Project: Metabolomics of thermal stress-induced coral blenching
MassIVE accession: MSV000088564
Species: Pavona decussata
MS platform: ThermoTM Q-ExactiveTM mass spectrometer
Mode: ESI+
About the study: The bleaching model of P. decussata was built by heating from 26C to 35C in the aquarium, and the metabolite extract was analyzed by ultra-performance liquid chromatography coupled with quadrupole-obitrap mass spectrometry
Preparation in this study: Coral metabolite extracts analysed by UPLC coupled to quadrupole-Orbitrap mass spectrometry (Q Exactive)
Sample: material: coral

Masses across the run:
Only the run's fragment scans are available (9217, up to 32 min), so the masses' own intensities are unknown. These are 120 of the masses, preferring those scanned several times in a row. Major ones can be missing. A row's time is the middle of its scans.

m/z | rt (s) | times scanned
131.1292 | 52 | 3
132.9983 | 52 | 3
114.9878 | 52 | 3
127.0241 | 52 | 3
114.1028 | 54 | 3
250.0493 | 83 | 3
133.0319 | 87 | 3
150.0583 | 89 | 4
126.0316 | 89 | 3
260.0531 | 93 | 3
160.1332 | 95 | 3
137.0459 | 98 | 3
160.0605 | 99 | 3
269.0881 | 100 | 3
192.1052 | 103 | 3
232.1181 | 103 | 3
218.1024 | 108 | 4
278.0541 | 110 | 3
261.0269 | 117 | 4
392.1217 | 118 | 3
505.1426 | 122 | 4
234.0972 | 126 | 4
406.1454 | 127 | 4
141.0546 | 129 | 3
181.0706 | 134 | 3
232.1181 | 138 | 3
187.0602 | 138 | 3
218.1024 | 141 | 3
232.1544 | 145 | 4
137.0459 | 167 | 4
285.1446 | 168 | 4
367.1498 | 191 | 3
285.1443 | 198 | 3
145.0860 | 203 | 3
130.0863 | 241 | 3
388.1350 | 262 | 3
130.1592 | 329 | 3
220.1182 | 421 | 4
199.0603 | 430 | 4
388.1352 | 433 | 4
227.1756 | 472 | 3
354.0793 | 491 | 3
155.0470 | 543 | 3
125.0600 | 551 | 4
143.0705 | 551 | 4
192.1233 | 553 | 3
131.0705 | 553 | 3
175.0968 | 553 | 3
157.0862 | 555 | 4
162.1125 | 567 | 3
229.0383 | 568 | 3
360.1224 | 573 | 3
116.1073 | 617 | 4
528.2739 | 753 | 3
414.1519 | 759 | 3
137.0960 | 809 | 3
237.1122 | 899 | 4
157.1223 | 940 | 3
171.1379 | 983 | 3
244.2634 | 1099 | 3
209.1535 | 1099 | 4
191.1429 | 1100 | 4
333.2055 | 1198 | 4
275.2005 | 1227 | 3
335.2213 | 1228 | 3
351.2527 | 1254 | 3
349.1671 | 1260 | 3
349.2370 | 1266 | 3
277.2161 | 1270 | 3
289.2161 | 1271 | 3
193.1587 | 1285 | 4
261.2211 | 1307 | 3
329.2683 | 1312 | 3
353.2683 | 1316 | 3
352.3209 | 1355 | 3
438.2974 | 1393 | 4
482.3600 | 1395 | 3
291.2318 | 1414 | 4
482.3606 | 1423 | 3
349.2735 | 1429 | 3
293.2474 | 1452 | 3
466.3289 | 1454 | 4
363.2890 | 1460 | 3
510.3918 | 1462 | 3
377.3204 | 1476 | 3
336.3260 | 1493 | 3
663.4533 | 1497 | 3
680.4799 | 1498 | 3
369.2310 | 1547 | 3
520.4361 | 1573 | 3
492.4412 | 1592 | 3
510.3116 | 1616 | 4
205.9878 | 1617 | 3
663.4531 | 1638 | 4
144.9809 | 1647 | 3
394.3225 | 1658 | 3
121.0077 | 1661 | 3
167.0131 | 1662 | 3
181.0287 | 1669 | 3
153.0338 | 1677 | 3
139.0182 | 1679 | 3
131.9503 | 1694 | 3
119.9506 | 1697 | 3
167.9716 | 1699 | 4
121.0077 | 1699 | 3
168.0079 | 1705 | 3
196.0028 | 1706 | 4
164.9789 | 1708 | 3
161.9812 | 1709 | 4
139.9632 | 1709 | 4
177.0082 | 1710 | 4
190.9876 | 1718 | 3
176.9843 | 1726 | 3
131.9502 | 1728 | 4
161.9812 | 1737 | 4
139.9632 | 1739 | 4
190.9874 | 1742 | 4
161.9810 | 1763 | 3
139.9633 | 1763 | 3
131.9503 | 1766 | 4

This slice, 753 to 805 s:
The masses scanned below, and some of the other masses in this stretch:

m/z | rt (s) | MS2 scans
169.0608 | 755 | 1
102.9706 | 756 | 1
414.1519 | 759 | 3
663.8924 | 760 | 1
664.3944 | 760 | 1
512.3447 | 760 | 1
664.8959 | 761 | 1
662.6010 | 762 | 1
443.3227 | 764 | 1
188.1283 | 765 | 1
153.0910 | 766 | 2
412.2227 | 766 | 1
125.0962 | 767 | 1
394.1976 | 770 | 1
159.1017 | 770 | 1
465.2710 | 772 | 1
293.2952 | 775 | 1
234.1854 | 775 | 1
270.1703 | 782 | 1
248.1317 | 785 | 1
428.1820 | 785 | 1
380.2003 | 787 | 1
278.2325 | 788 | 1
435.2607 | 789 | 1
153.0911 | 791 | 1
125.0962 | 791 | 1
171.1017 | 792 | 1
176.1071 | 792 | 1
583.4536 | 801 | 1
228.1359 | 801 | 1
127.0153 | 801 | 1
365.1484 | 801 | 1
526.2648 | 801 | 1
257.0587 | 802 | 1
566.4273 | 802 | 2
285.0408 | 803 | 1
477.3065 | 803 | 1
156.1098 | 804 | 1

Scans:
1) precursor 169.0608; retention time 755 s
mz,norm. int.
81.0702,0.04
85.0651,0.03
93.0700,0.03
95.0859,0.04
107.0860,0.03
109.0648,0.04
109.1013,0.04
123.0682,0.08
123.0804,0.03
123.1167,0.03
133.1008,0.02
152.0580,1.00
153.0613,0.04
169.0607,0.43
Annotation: Ion C7H9N2O3+, likely [M+H]+ of C7H8N2O3; structure open. (p = 1.00). Likely class: Benzene and substituted derivatives.
Peak assignments:
- 81.0702 C6H9+ (loss of CN2O3)
- 152.0580 C7H8N2O2+•
- 169.0607 precursor
Possible structures for C7H8N2O3 [M+H]+ (probability):
- 35% 2-methoxy-5-nitroaniline, COc1ccc([N+](=O)[O-])cc1N
- 27% 2-Methoxy-4-nitroaniline, COc1cc([N+](=O)[O-])ccc1N
- 38% not listed

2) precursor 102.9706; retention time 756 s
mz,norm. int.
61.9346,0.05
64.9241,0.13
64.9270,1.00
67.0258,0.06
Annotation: Likely inorganic or metal-containing ion. (p = 0.65)

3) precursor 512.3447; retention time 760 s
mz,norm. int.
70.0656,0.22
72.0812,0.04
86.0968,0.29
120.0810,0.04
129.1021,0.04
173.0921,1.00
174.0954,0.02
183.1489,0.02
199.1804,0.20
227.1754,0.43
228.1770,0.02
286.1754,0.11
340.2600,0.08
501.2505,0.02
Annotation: Ion C25H46N5O6+, likely [M+H]+ of C25H45N5O6; structure open. (p = 0.99). Likely class: Polypeptides.
Peak assignments:
- 70.0656 C4H8N+
- 86.0968 C5H12N+
- 129.1021 C6H13N2O+
- 173.0921 C7H13N2O3+
- 199.1804 C11H23N2O+
- 227.1754 C12H23N2O2+
- 340.2600 C18H34N3O3+

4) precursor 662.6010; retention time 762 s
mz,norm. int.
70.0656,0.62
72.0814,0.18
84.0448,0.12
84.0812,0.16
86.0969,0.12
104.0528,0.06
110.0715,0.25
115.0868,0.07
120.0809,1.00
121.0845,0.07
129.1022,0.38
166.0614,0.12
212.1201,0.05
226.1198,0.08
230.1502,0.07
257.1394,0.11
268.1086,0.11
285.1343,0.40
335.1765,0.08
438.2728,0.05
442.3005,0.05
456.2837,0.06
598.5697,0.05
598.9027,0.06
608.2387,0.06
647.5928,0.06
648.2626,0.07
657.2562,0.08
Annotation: Fragments with one fitting formula: 120.0809 C8H10N+, 115.0868 C5H11N2O+, 110.0715 C5H8N3+, 86.0969 C5H12N+, 84.0812 C5H10N+, 84.0448 C4H6NO+, 72.0814 C4H10N+, 70.0656 C4H8N+. Often a marker: 120.0809 (phenylalanine immonium), 110.0715 (histidine immonium), 84.0812 (lysine or pipecolate immonium); isomers are possible.

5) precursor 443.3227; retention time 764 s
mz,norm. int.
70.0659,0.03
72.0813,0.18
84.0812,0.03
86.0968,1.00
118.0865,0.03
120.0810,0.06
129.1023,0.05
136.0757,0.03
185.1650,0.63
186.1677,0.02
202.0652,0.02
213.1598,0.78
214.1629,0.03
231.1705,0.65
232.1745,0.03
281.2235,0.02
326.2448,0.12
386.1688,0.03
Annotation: Ion C22H43N4O5+, likely [M+H]+ of C22H42N4O5; structure open. (p = 0.97). Likely class: Polypeptides.
Peak assignments:
- 72.0813 C4H10N+
- 86.0968 C5H12N+
- 120.0810 C8H10N+
- 129.1023 C6H13N2O+
- 185.1650 C10H21N2O+
- 213.1598 C11H21N2O2+
- 231.1705 C11H23N2O3+
- 326.2448 C17H32N3O3+
Possible structures for C22H42N4O5 [M+H]+ (probability):
- 11% CC(C)CC(NC(=O)C(NC(=O)C(CC(C)C)NC(=O)C(N)C(C)C)C(C)C)C(=O)O
- 89% not listed

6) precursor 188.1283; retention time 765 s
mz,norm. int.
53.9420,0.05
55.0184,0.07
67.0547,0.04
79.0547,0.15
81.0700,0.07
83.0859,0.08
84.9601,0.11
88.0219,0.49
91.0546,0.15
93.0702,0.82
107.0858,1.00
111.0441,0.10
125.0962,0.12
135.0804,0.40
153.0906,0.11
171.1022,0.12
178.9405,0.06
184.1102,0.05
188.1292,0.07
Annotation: Ion C9H18NO3+, likely [M+NH4]+ of C9H14O3; structure open. (p = 0.95).
Peak assignments:
- 55.0184 C3H3O+
- 67.0547 C5H7+
- 79.0547 C6H7+
- 81.0700 C6H9+
- 83.0859 C6H11+
- 91.0546 C7H7+
- 93.0702 C7H9+
- 107.0858 C8H11+
- 111.0441 C6H7O2+
- 125.0962 C8H13O+ (loss of CH5NO2)
- 135.0804 C9H11O+ (loss of 2 H2O + NH3)
- 153.0906 C9H13O2+ (loss of H2O + NH3)
- 171.1022 C9H15O3+ (loss of NH3)
- 188.1292 precursor

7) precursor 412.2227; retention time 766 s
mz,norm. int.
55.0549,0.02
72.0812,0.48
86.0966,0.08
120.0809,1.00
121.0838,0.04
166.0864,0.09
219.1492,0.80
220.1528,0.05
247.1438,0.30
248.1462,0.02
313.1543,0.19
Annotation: Ion C23H30N3O4+, likely [M+H]+ of C23H29N3O4; structure open. (p = 0.99).
Peak assignments:
- 72.0812 C4H10N+
- 86.0966 C5H12N+
- 120.0809 C8H10N+
- 166.0864 C9H12NO2+
- 219.1492 C13H19N2O+
- 247.1438 C14H19N2O2+
- 313.1543 C18H21N2O3+ (loss of C5H9NO)

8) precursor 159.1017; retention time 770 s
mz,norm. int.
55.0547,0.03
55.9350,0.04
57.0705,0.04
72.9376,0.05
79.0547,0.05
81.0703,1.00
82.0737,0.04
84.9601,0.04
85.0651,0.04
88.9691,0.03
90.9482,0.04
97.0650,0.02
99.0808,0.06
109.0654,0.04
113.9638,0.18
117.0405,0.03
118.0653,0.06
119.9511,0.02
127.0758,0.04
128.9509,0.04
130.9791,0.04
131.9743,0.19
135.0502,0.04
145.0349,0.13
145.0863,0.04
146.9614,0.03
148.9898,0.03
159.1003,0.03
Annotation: Ion C8H15O3+, likely [M+H]+ of C8H14O3; structure open. (p = 0.92).
Peak assignments:
- 57.0705 C4H9+
- 79.0547 C6H7+
- 81.0703 C6H9+ (loss of C2H6O3)
- 85.0651 C5H9O+ (loss of C3H6O2)
- 99.0808 C6H11O+ (loss of C2H4O2)
- 109.0654 C7H9O+
- 127.0758 C7H11O2+ (loss of CH4O)
- 159.1003 precursor

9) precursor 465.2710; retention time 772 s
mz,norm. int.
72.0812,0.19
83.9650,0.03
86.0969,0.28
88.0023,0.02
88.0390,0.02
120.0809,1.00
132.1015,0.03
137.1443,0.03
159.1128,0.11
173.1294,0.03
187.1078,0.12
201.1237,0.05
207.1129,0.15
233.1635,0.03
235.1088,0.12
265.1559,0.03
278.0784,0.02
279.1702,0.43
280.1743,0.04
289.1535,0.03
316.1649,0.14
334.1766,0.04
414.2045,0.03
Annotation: Ion C23H37N4O6+, likely [M+H]+ of C23H36N4O6; structure open. (p = 0.95). Likely class: Polypeptides.
Peak assignments:
- 72.0812 C4H10N+
- 86.0969 C5H12N+
- 120.0809 C8H10N+
- 159.1128 C7H15N2O2+
- 187.1078 C8H15N2O3+
- 201.1237 C9H17N2O3+
- 207.1129 C11H15N2O2+
- 235.1088 C12H15N2O3+
- 279.1702 C15H23N2O3+
- 316.1649 C14H24N2O6+•
Possible structures for C23H36N4O6 [M+H]+ (probability):
- 11% CC(C)CC(NC(=O)C(Cc1ccccc1)NC(=O)C(CO)NC(=O)C(N)C(C)C)C(=O)O (in silico)
- 5% CCC(C)C(NC(=O)C(Cc1ccccc1)NC(=O)C(CO)NC(=O)C(N)C(C)C)C(=O)O (in silico)
- 84% not listed

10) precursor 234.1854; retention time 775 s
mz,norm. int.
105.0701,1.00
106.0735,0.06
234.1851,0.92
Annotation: The ion is C15H24NO+. (p = 0.99).
Peak assignments:
- 105.0701 C8H9+
- 234.1851 precursor

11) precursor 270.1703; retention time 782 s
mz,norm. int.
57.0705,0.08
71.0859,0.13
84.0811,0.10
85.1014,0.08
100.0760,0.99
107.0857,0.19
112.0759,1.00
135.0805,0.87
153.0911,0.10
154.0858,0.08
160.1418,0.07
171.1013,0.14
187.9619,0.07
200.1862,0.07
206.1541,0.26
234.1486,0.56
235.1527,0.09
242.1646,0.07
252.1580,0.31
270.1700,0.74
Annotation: Ion C14H24NO4+, likely [M+H]+ of C14H23NO4; structure open. (p = 0.94).
Peak assignments:
- 57.0705 C4H9+
- 71.0859 C5H11+
- 84.0811 C5H10N+
- 85.1014 C6H13+
- 100.0760 C5H10NO+
- 107.0857 C8H11+
- 112.0759 C6H10NO+
- 135.0805 C9H11O+
- 153.0911 C9H13O2+
- 154.0858 C8H12NO2+
- 171.1013 C9H15O3+ (loss of C5H9NO)
- 206.1541 C13H20NO+ (loss of CH2O2 + H2O)
- 234.1486 C14H20NO2+ (loss of 2 H2O)
- 270.1700 precursor

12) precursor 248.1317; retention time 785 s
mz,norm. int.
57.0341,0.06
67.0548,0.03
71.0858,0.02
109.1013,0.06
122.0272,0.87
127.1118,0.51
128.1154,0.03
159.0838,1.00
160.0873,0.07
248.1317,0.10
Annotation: Ion C11H22NO3S+, likely [M+H]+ of C11H21NO3S; structure open. (p = 0.99). Likely class: Carboxylic acids and derivatives.
Peak assignments:
- 57.0341 C3H5O+
- 109.1013 C8H13+
- 122.0272 C3H8NO2S+
- 127.1118 C8H15O+
- 159.0838 C8H15OS+ (loss of C3H7NO2)
- 248.1317 precursor
Possible structures for C11H21NO3S [M+H]+ (probability):
- 10% CCCCCC(=O)CCSCC(N)C(=O)O (in silico)
- 90% not listed

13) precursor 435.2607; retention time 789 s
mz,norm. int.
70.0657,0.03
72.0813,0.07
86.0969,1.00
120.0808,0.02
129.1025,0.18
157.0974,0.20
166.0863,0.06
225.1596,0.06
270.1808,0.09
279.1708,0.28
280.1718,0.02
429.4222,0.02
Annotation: Ion C22H35N4O5+, likely [M+H]+ of C22H34N4O5; structure open. (p = 0.99). Likely class: Polypeptides.
Peak assignments:
- 72.0813 C4H10N+
- 86.0969 C5H12N+
- 129.1025 C6H13N2O+
- 157.0974 C7H13N2O2+
- 166.0863 C9H12NO2+
- 225.1596 C12H21N2O2+
- 270.1808 C13H24N3O3+
- 279.1708 C15H23N2O3+
Possible structures for C22H34N4O5 [M+H]+ (probability):
- 14% CC(C)CC(NC(=O)CNC(=O)C(N)C(C)C)C(=O)NC(Cc1ccccc1)C(=O)O (in silico)
- 86% not listed

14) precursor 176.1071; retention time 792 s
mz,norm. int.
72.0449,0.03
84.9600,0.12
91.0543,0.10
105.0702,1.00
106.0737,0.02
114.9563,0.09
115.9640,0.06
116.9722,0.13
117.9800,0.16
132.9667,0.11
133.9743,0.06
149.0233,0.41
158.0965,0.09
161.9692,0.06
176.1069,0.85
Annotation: The ion is C11H14NO+. (p = 0.94).
Peak assignments:
- 91.0543 C7H7+ (loss of C4H7NO)
- 105.0702 C8H9+ (loss of C3H5NO)
- 158.0965 C11H12N+ (loss of H2O)
- 176.1069 precursor

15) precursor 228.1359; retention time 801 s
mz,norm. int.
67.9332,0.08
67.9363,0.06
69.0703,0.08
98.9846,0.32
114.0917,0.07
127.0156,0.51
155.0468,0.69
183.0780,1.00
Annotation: Ion C8H23NO4P+, likely [M+NH4]+ of C8H19O4P; structure open. (p = 0.96).
Peak assignments:
- 69.0703 C5H9+
- 98.9846 H4O4P+
- 127.0156 C2H8O4P+
- 155.0468 C4H12O4P+ (loss of C4H11N)
- 183.0780 C6H16O4P+ (loss of C2H7N)
Possible structures for C8H19O4P [M+NH4]+ (probability):
- 40% butyl diethyl phosphate, CCCCOP(=O)(OCC)OCC
- 3% diethyl 2-methylpropyl phosphate, CCOP(=O)(OCC)OCC(C)C
- 57% not listed

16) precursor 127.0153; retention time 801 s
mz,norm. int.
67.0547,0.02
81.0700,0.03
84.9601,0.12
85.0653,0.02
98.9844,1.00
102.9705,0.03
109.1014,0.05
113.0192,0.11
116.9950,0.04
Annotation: The ion is C2H8O4P+. Possibly formed in the source. (p = 0.95).
Peak assignments:
- 98.9844 H4O4P+ (loss of C2H4)

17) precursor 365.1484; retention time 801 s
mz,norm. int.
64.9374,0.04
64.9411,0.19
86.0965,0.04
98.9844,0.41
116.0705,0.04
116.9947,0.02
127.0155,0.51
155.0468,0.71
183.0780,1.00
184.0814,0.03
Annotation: The ion is C12H31O8P2+. (p = 1.00). Likely class: Organic phosphoric acids and derivatives.
Peak assignments:
- 98.9844 H4O4P+
- 127.0155 C2H8O4P+
- 155.0468 C4H12O4P+
- 183.0780 C6H16O4P+

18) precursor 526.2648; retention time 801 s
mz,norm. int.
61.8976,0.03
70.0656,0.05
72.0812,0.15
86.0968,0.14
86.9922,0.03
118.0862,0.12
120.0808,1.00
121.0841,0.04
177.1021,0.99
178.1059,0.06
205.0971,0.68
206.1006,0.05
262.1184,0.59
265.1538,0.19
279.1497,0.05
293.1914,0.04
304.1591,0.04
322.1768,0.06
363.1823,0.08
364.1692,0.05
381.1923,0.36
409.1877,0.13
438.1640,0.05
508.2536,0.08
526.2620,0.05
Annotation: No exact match. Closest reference: PheGlyGlyPhe, NC(Cc1ccccc1)C(=O)NCC(=O)NCC(=O)NC(Cc1ccccc1)C(=O)O ([M+H]+ 427.1976), shifted by +99.0684 (+C5H9NO). (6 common, 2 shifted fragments) Formula C27H35N5O6, [M+H]+. Treat the relationship as a lead only.
Peak assignments:
- 120.0808 C8H10N+
- 177.1021 C10H13N2O+
- 205.0971 C11H13N2O2+
- 262.1184 C13H16N3O3+
- 265.1538 C12H19N5O2+•
- 322.1768 C16H24N3O4+
- 381.1923 C21H25N4O3+
- 409.1877 C22H25N4O4+
- 526.2620 precursor

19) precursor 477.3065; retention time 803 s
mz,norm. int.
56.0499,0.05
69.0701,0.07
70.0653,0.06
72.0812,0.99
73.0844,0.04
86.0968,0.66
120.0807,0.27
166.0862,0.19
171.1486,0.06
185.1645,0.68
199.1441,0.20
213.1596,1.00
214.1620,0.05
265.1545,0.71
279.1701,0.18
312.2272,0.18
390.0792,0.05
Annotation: Ion C25H41N4O5+, likely [M+H]+ of C25H40N4O5; structure open. (p = 0.99). Likely class: Polypeptides.
Peak assignments:
- 56.0499 C3H6N+
- 69.0701 C5H9+
- 70.0653 C4H8N+
- 72.0812 C4H10N+
- 86.0968 C5H12N+
- 120.0807 C8H10N+
- 166.0862 C9H12NO2+
- 171.1486 C9H19N2O+
- 185.1645 C10H21N2O+
- 199.1441 C10H19N2O2+
- 213.1596 C11H21N2O2+
- 265.1545 C14H21N2O3+
- 279.1701 C15H23N2O3+
Possible structures for C25H40N4O5 [M+H]+ (probability):
- 19% CCC(C)C(N)C(=O)NC(C(=O)NC(C(=O)NC(Cc1ccccc1)C(=O)O)C(C)C)C(C)C (in silico)
- 3% CC(C)CC(N)C(=O)NC(C(=O)NC(C(=O)NC(Cc1ccccc1)C(=O)O)C(C)C)C(C)C (in silico)
- 78% not listed

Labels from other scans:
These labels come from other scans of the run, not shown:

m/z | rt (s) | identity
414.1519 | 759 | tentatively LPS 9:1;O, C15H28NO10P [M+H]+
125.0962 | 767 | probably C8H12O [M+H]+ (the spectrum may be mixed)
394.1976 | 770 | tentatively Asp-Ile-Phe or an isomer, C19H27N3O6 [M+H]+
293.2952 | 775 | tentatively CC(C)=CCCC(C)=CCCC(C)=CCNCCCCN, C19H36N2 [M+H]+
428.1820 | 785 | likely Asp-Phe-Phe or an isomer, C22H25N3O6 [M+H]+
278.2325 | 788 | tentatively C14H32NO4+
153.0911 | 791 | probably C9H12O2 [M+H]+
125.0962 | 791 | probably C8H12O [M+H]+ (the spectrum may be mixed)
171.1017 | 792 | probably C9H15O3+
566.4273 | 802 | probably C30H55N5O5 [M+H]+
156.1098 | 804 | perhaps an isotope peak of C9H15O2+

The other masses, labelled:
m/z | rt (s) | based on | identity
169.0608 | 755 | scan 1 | probably C7H8N2O3 [M+H]+
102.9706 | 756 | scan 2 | probably an inorganic or metal-containing ion
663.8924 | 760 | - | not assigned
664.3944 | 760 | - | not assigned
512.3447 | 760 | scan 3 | probably C25H45N5O6 [M+H]+
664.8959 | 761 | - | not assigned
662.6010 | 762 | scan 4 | not assigned
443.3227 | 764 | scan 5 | probably C22H42N4O5 [M+H]+
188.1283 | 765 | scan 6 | probably C9H14O3 [M+NH4]+
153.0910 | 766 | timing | probably [M+H-H2O]+ of the molecule that gives 188.1283 (C9H14O3)
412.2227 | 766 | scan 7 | probably C23H29N3O4 [M+H]+
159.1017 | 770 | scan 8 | probably C8H14O3 [M+H]+
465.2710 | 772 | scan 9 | probably C23H36N4O6 [M+H]+
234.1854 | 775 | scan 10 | C15H24NO+
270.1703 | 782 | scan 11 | probably C14H23NO4 [M+H]+
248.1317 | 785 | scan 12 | probably C11H21NO3S [M+H]+
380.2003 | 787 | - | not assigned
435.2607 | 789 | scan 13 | probably C22H34N4O5 [M+H]+
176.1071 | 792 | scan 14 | C11H14NO+
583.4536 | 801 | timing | probably [M+NH4]+ of the molecule that gives 566.4273 (C30H55N5O5)
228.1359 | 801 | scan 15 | probably C8H19O4P [M+NH4]+
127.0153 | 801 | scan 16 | C2H8O4P+
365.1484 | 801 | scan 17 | C12H31O8P2+
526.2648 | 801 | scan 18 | probably C27H35N5O6 [M+H]+
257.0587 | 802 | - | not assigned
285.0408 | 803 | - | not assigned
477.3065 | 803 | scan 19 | probably C25H40N4O5 [M+H]+

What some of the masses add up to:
- At 765 s, 2 masses probably come from one molecule, C9H14O3: 188.1283 [M+NH4]+ and 153.0910 [M+H-H2O]+.
- At 802 s, 2 masses probably come from one molecule, C30H55N5O5: 566.4273 [M+H]+ and 583.4536 [M+NH4]+.